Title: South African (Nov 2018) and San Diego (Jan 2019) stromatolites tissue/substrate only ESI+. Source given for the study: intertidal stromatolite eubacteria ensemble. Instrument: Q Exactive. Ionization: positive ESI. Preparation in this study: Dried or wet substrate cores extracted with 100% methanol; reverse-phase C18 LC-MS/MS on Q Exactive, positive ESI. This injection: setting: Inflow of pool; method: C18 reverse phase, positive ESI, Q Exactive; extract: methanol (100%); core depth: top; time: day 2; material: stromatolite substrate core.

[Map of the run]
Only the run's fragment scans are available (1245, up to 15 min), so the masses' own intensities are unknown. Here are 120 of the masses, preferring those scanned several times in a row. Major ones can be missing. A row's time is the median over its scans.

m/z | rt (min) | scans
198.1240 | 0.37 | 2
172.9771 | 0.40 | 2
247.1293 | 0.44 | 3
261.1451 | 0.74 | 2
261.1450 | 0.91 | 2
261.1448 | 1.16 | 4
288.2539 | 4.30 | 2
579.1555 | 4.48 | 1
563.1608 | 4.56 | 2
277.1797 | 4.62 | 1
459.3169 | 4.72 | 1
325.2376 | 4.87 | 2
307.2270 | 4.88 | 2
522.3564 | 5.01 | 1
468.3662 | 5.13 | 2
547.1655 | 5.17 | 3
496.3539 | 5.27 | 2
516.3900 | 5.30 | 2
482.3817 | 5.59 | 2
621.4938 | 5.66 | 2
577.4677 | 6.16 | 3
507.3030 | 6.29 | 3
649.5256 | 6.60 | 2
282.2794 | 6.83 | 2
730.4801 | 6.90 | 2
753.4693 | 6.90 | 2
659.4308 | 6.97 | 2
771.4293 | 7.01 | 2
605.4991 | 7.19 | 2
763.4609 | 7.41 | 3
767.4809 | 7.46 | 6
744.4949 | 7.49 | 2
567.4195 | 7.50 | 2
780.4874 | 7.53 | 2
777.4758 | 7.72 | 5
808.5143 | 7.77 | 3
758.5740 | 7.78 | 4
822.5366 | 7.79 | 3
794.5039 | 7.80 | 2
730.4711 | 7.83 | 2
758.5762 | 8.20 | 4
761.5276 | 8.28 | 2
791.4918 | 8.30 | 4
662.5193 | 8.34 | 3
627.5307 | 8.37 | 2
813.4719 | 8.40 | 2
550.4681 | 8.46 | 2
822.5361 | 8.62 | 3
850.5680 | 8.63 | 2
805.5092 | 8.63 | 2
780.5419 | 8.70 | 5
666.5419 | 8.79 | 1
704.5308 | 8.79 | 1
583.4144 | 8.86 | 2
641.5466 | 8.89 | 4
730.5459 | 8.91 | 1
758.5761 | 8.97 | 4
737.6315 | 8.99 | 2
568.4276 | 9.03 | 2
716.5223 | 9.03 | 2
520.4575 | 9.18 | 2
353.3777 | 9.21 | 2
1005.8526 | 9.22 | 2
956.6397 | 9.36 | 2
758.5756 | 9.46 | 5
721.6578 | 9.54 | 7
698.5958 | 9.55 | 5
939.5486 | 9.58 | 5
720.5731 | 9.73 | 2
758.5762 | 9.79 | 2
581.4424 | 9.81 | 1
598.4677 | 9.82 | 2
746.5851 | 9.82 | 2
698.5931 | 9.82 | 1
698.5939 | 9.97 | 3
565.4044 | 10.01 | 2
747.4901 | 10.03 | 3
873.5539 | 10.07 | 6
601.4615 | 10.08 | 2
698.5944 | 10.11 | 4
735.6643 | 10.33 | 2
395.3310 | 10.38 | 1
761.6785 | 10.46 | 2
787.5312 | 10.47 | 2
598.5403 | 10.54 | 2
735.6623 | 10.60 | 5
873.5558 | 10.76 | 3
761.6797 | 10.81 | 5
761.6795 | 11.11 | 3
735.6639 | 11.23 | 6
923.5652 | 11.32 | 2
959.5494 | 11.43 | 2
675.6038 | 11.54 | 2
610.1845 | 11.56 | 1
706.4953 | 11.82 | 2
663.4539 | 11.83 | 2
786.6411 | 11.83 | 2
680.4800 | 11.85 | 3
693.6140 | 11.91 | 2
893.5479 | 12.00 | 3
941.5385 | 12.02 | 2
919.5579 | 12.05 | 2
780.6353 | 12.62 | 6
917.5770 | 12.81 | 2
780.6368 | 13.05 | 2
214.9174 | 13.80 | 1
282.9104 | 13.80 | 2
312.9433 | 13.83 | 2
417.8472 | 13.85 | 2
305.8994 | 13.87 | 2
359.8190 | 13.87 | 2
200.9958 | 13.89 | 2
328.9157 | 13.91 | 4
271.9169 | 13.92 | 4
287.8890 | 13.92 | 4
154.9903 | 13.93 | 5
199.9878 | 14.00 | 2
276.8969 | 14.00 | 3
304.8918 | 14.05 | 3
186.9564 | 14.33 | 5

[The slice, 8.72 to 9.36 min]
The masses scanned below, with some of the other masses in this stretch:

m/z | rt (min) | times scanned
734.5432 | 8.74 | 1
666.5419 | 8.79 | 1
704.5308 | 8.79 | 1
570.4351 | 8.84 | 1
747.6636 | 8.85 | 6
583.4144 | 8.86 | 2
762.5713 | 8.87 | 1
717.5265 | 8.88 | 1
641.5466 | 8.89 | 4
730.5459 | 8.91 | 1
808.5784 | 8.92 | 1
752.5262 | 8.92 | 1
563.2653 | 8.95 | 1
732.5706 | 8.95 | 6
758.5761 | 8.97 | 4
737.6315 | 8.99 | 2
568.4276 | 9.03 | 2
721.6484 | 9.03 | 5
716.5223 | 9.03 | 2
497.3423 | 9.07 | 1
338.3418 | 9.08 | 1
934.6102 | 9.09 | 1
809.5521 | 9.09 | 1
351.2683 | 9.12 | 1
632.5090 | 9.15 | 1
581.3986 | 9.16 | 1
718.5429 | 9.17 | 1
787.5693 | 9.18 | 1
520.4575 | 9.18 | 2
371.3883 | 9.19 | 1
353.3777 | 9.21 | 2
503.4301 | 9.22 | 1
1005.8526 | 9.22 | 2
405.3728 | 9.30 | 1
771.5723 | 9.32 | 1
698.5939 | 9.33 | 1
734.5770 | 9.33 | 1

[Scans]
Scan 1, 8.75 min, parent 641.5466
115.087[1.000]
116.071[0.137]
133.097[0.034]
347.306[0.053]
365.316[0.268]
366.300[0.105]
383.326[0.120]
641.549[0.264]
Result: Likely formula C37H72N2O6 ([M+H]+, ion C37H73N2O6+). Confidence 0.91. Likely class: Carboxylic acids and derivatives.
Chance of each structure for C37H72N2O6 [M+H]+:
  CC(C)CCCCCCCCCCCC(CC(=O)NC(CCCN)C(=O)O)OC(=O)CC(O)CCCCCCCCCC(C)C (in silico) (0.12)
  CC(C)CCCCCCCCCCCC(O)CC(=O)NC(CCCN)C(=O)OC(CCCCCCCCCC(C)C)CC(=O)O (in silico) (0.04)
  none of these (0.84)
Peaks:
  115.087: C5H11N2O+
  116.071: C5H10NO2+
  347.306: C22H39N2O+
  365.316: C22H41N2O2+
  366.300: C22H40NO3+
  383.326: C22H43N2O3+
  641.549: C37H73N2O6+ precursor

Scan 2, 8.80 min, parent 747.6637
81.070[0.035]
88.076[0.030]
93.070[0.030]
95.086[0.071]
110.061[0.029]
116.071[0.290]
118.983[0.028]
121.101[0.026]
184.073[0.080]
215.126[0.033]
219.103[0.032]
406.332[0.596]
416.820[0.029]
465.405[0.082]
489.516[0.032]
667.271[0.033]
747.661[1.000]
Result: Formula candidates: C46H87N2O5+, score 0.10. Small ions: 116.071 C5H10NO2+, 95.086 C7H11+, 93.070 C7H9+, 88.076 C4H10NO+, 81.070 C6H9+.

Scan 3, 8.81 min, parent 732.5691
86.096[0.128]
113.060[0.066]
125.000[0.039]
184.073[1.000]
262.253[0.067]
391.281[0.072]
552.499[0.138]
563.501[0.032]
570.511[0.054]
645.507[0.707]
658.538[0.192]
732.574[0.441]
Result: Small ions: 113.060 C6H9O2+, 86.096 C5H12N+.

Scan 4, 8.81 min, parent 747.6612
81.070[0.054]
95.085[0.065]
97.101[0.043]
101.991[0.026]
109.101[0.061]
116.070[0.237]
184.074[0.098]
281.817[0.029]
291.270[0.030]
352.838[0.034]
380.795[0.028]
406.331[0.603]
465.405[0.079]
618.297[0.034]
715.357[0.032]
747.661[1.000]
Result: Formula candidates: C46H87N2O5+, score 0.76. If C46H87N2O5+: assigned ions: 465.405 C28H53N2O3+, 406.331 C25H44NO3+, 116.070 C5H10NO2+, 109.101 C8H13+, 97.101 C7H13+, 95.085 C7H11+, 81.070 C6H9+.

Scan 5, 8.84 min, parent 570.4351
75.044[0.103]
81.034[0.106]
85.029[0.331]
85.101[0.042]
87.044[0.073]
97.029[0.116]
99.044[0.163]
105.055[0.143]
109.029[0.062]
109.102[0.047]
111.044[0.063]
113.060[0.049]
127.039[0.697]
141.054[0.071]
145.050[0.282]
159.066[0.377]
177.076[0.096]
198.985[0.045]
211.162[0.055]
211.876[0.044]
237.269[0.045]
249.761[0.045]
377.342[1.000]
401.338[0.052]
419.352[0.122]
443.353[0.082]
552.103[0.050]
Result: Small ions: 145.050 C6H9O4+, 127.039 C6H7O3+, 111.044 C6H7O2+, 109.029 C6H5O2+, 105.055 C4H9O3+, 99.044 C5H7O2+, 97.029 C5H5O2+, 87.044 C4H7O2+, 85.029 C4H5O2+, 81.034 C5H5O+, 75.044 C3H7O2+.

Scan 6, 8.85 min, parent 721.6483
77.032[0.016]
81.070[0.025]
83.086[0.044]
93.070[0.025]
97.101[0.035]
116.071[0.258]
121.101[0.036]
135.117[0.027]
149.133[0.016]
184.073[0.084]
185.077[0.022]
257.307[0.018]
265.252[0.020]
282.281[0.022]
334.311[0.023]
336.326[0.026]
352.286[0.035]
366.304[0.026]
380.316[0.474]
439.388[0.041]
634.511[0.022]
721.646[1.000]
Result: Small ions: 135.117 C10H15+, 121.101 C9H13+, 116.071 C5H10NO2+, 97.101 C7H13+, 93.070 C7H9+, 83.086 C6H11+, 81.070 C6H9+.

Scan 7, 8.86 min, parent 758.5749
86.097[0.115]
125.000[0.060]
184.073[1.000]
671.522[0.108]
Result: Formula candidates: C40H81NNaO10+, score 0.22. Small ions: 86.097 C5H12N+.

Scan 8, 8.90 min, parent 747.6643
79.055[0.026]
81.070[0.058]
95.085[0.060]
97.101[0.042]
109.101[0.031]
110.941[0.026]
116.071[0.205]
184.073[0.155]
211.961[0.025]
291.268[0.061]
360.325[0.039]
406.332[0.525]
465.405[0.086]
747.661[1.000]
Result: Small ions: 116.071 C5H10NO2+, 109.101 C8H13+, 97.101 C7H13+, 95.085 C7H11+, 81.070 C6H9+.

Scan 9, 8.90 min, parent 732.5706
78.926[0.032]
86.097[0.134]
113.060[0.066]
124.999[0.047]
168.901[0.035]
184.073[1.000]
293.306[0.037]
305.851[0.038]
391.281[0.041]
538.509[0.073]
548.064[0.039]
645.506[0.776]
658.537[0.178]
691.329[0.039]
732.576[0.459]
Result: Small ions: 113.060 C6H9O2+, 86.097 C5H12N+.

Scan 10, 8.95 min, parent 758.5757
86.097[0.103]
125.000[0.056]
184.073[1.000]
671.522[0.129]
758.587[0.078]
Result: Formula candidates: C40H81NNaO10+, score 0.29. Small ions: 86.097 C5H12N+.

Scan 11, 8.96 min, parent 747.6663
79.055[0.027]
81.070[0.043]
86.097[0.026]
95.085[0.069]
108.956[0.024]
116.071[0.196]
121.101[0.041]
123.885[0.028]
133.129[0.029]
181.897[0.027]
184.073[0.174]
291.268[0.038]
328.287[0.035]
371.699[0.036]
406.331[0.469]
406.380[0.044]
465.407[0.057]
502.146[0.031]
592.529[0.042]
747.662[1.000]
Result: Small ions: 121.101 C9H13+, 116.071 C5H10NO2+, 95.085 C7H11+, 86.097 C5H12N+, 81.070 C6H9+, 79.055 C6H7+.

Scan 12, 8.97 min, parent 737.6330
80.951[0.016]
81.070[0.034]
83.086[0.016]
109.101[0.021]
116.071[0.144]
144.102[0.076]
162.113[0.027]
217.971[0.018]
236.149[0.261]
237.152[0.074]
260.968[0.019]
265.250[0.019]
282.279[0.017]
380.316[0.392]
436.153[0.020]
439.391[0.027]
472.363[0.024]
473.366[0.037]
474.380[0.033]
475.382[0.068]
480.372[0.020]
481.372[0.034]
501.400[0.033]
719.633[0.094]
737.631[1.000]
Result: Small ions: 162.113 C7H16NO3+, 144.102 C7H14NO2+, 116.071 C5H10NO2+, 109.101 C8H13+, 81.070 C6H9+.

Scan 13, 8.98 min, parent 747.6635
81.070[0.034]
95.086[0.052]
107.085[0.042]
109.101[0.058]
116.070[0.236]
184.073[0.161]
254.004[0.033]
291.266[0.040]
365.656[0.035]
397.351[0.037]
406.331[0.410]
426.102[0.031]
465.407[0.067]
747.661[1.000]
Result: Small ions: 116.070 C5H10NO2+, 109.101 C8H13+, 107.085 C8H11+, 95.086 C7H11+, 81.070 C6H9+.

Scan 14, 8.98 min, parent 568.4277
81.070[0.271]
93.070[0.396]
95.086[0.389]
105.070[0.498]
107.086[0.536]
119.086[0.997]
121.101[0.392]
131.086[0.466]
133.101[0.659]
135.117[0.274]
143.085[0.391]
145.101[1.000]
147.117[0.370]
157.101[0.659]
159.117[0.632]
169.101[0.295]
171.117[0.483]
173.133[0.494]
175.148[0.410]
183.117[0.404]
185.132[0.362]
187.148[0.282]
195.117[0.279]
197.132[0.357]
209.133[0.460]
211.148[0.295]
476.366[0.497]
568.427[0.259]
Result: Formula candidates: C36H59NO2P+, score 0.15. Small ions: 173.133 C13H17+, 171.117 C13H15+, 169.101 C13H13+, 159.117 C12H15+, 157.101 C12H13+, 147.117 C11H15+, 145.101 C11H13+, 143.085 C11H11+, 135.117 C10H15+, 133.101 C10H13+, 131.086 C10H11+, 121.101 C9H13+, 119.086 C9H11+, 107.086 C8H11+, 105.070 C8H9+, 95.086 C7H11+, 93.070 C7H9+, 81.070 C6H9+.

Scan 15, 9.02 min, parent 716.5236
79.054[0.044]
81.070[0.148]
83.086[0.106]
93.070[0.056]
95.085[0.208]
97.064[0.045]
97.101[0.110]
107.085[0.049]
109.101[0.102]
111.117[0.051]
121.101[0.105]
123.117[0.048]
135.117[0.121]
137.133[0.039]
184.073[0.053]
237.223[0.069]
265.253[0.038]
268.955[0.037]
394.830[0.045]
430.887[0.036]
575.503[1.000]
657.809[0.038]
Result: Ion formula C39H75NO8P+; adduct and structure open. Confidence 1.00. Likely class: Glycerophospholipids.
Peaks:
  79.054: C6H7+
  81.070: C6H9+
  83.086: C6H11+
  93.070: C7H9+
  95.085: C7H11+
  97.064: C6H9O+
  97.101: C7H13+
  107.085: C8H11+
  109.101: C8H13+
  111.117: C8H15+
  121.101: C9H13+
  123.117: C9H15+
  135.117: C10H15+
  184.073: C5H15NO4P+
  575.503: C37H67O4+ loss of C2H8NO4P

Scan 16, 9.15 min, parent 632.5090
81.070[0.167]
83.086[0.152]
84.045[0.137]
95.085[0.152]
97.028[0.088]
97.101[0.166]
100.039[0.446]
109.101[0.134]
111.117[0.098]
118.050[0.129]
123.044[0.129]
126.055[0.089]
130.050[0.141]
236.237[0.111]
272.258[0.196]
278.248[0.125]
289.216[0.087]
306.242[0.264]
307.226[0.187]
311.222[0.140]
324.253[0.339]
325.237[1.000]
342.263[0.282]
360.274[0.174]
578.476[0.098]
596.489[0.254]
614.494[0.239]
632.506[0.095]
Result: Likely formula C35H69NO8 ([M+H]+, ion C35H70NO8+). Confidence 0.92.
Peaks:
  81.070: C6H9+
  83.086: C6H11+
  84.045: C4H6NO+
  95.085: C7H11+
  97.028: C5H5O2+
  97.101: C7H13+
  100.039: C4H6NO2+
  109.101: C8H13+
  111.117: C8H15+
  118.050: C4H8NO3+
  123.044: C7H7O2+
  126.055: C6H8NO2+
  130.050: C5H8NO3+
  236.237: C16H30N+
  272.258: C16H34NO2+
  278.248: C18H32NO+
  289.216: C19H29O2+
  306.242: C19H32NO2+
  307.226: C19H31O3+
  311.222: C18H31O4+
  324.253: C19H34NO3+
  325.237: C19H33O4+
  342.263: C19H36NO4+
  360.274: C19H38NO5+
  596.489: C35H66NO6+ loss of 2 H2O
  632.506: C35H70NO8+ precursor

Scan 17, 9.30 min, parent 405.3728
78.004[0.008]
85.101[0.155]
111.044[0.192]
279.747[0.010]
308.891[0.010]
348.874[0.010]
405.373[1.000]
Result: Likely formula C27H48O2 ([M+H]+, ion C27H49O2+). Confidence 0.81.
Chance of each structure for C27H48O2 [M+H]+:
  4-henicosoxyphenol, CCCCCCCCCCCCCCCCCCCCCOc1ccc(O)cc1 (0.42)
  3-henicosoxyphenol, CCCCCCCCCCCCCCCCCCCCCOc1cccc(O)c1 (0.07)
  3-ethoxy-5-nonadecylphenol, CCCCCCCCCCCCCCCCCCCc1cc(O)cc(OCC)c1 (0.04)
  none of these (0.47)
Peaks:
  85.101: C6H13+
  111.044: C6H7O2+
  405.373: C27H49O2+ precursor

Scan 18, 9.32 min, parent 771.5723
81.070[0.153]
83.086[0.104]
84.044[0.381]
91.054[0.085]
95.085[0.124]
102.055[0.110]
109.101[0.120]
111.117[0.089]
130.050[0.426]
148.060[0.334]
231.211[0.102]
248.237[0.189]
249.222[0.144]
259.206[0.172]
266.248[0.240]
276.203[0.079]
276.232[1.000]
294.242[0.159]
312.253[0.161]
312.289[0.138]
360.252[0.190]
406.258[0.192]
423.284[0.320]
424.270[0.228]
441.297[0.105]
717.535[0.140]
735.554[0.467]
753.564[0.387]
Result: Likely formula C42H78N2O10 ([M+H]+, ion C42H79N2O10+). Confidence 0.80.
Peaks:
  81.070: C6H9+
  83.086: C6H11+
  84.044: C4H6NO+
  91.054: C7H7+
  95.085: C7H11+
  102.055: C4H8NO2+
  109.101: C8H13+
  111.117: C8H15+
  130.050: C5H8NO3+
  148.060: C5H10NO4+
  231.211: C17H27+
  248.237: C17H30N+
  249.222: C17H29O+
  259.206: C18H27O+
  266.248: C17H32NO+
  276.232: C18H30NO+
  294.242: C18H32NO2+
  312.253: C18H34NO3+
  312.289: C19H38NO2+
  360.252: C22H34NO3+
  406.258: C23H36NO5+
  423.284: C23H39N2O5+
  424.270: C23H38NO6+
  441.297: C23H41N2O6+
  735.554: C42H75N2O8+ loss of 2 H2O
  753.564: C42H77N2O9+ loss of H2O

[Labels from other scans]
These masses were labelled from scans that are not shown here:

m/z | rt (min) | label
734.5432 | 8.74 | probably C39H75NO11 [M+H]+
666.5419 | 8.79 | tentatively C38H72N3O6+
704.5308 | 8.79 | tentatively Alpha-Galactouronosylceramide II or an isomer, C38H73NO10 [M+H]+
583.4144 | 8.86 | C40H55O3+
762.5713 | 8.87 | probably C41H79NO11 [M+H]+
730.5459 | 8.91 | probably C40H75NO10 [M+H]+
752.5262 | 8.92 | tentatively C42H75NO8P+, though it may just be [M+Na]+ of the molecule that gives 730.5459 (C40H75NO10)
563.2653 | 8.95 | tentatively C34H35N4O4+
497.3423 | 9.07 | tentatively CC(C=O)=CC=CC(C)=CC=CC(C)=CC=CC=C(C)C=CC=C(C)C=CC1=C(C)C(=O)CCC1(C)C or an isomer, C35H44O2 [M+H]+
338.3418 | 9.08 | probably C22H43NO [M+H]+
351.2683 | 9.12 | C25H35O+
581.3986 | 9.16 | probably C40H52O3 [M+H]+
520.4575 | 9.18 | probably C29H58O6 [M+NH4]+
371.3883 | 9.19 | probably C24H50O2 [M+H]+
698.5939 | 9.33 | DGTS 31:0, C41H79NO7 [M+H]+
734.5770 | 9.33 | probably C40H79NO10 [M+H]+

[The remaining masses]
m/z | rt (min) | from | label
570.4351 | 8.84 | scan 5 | not assigned
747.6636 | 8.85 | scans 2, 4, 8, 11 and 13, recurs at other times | not assigned (perhaps background, or a peak's tail)
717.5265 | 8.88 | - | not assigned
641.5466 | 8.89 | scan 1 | probably C37H72N2O6 [M+H]+
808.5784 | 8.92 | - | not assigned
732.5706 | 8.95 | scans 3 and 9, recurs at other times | not assigned (perhaps background, or a peak's tail)
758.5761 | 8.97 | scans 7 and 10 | not assigned
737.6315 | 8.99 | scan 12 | not assigned
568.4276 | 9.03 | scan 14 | not assigned
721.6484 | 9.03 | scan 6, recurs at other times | not assigned (perhaps background, or a peak's tail)
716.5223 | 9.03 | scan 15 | C39H75NO8P+
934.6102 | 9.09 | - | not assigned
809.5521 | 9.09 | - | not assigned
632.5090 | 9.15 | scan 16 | probably C35H69NO8 [M+H]+
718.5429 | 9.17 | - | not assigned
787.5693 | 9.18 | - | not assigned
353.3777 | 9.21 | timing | probably [M+H-H2O]+ of the molecule that gives 371.3883 (C24H50O2)
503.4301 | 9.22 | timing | probably [M+H]+ of the molecule that gives 520.4575 (C29H58O6)
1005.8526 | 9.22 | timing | probably [2M+H]+ of the molecule that gives 520.4575 (C29H58O6)
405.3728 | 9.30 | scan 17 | probably C27H48O2 [M+H]+
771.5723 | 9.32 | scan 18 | probably C42H78N2O10 [M+H]+

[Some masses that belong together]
- At 9.18 min, 3 masses probably come from one molecule, C29H58O6: 520.4575 [M+NH4]+, 503.4301 [M+H]+ and 1005.8526 [2M+H]+.
- At 9.19 min, 2 masses probably come from one molecule, C24H50O2: 371.3883 [M+H]+ and 353.3777 [M+H-H2O]+.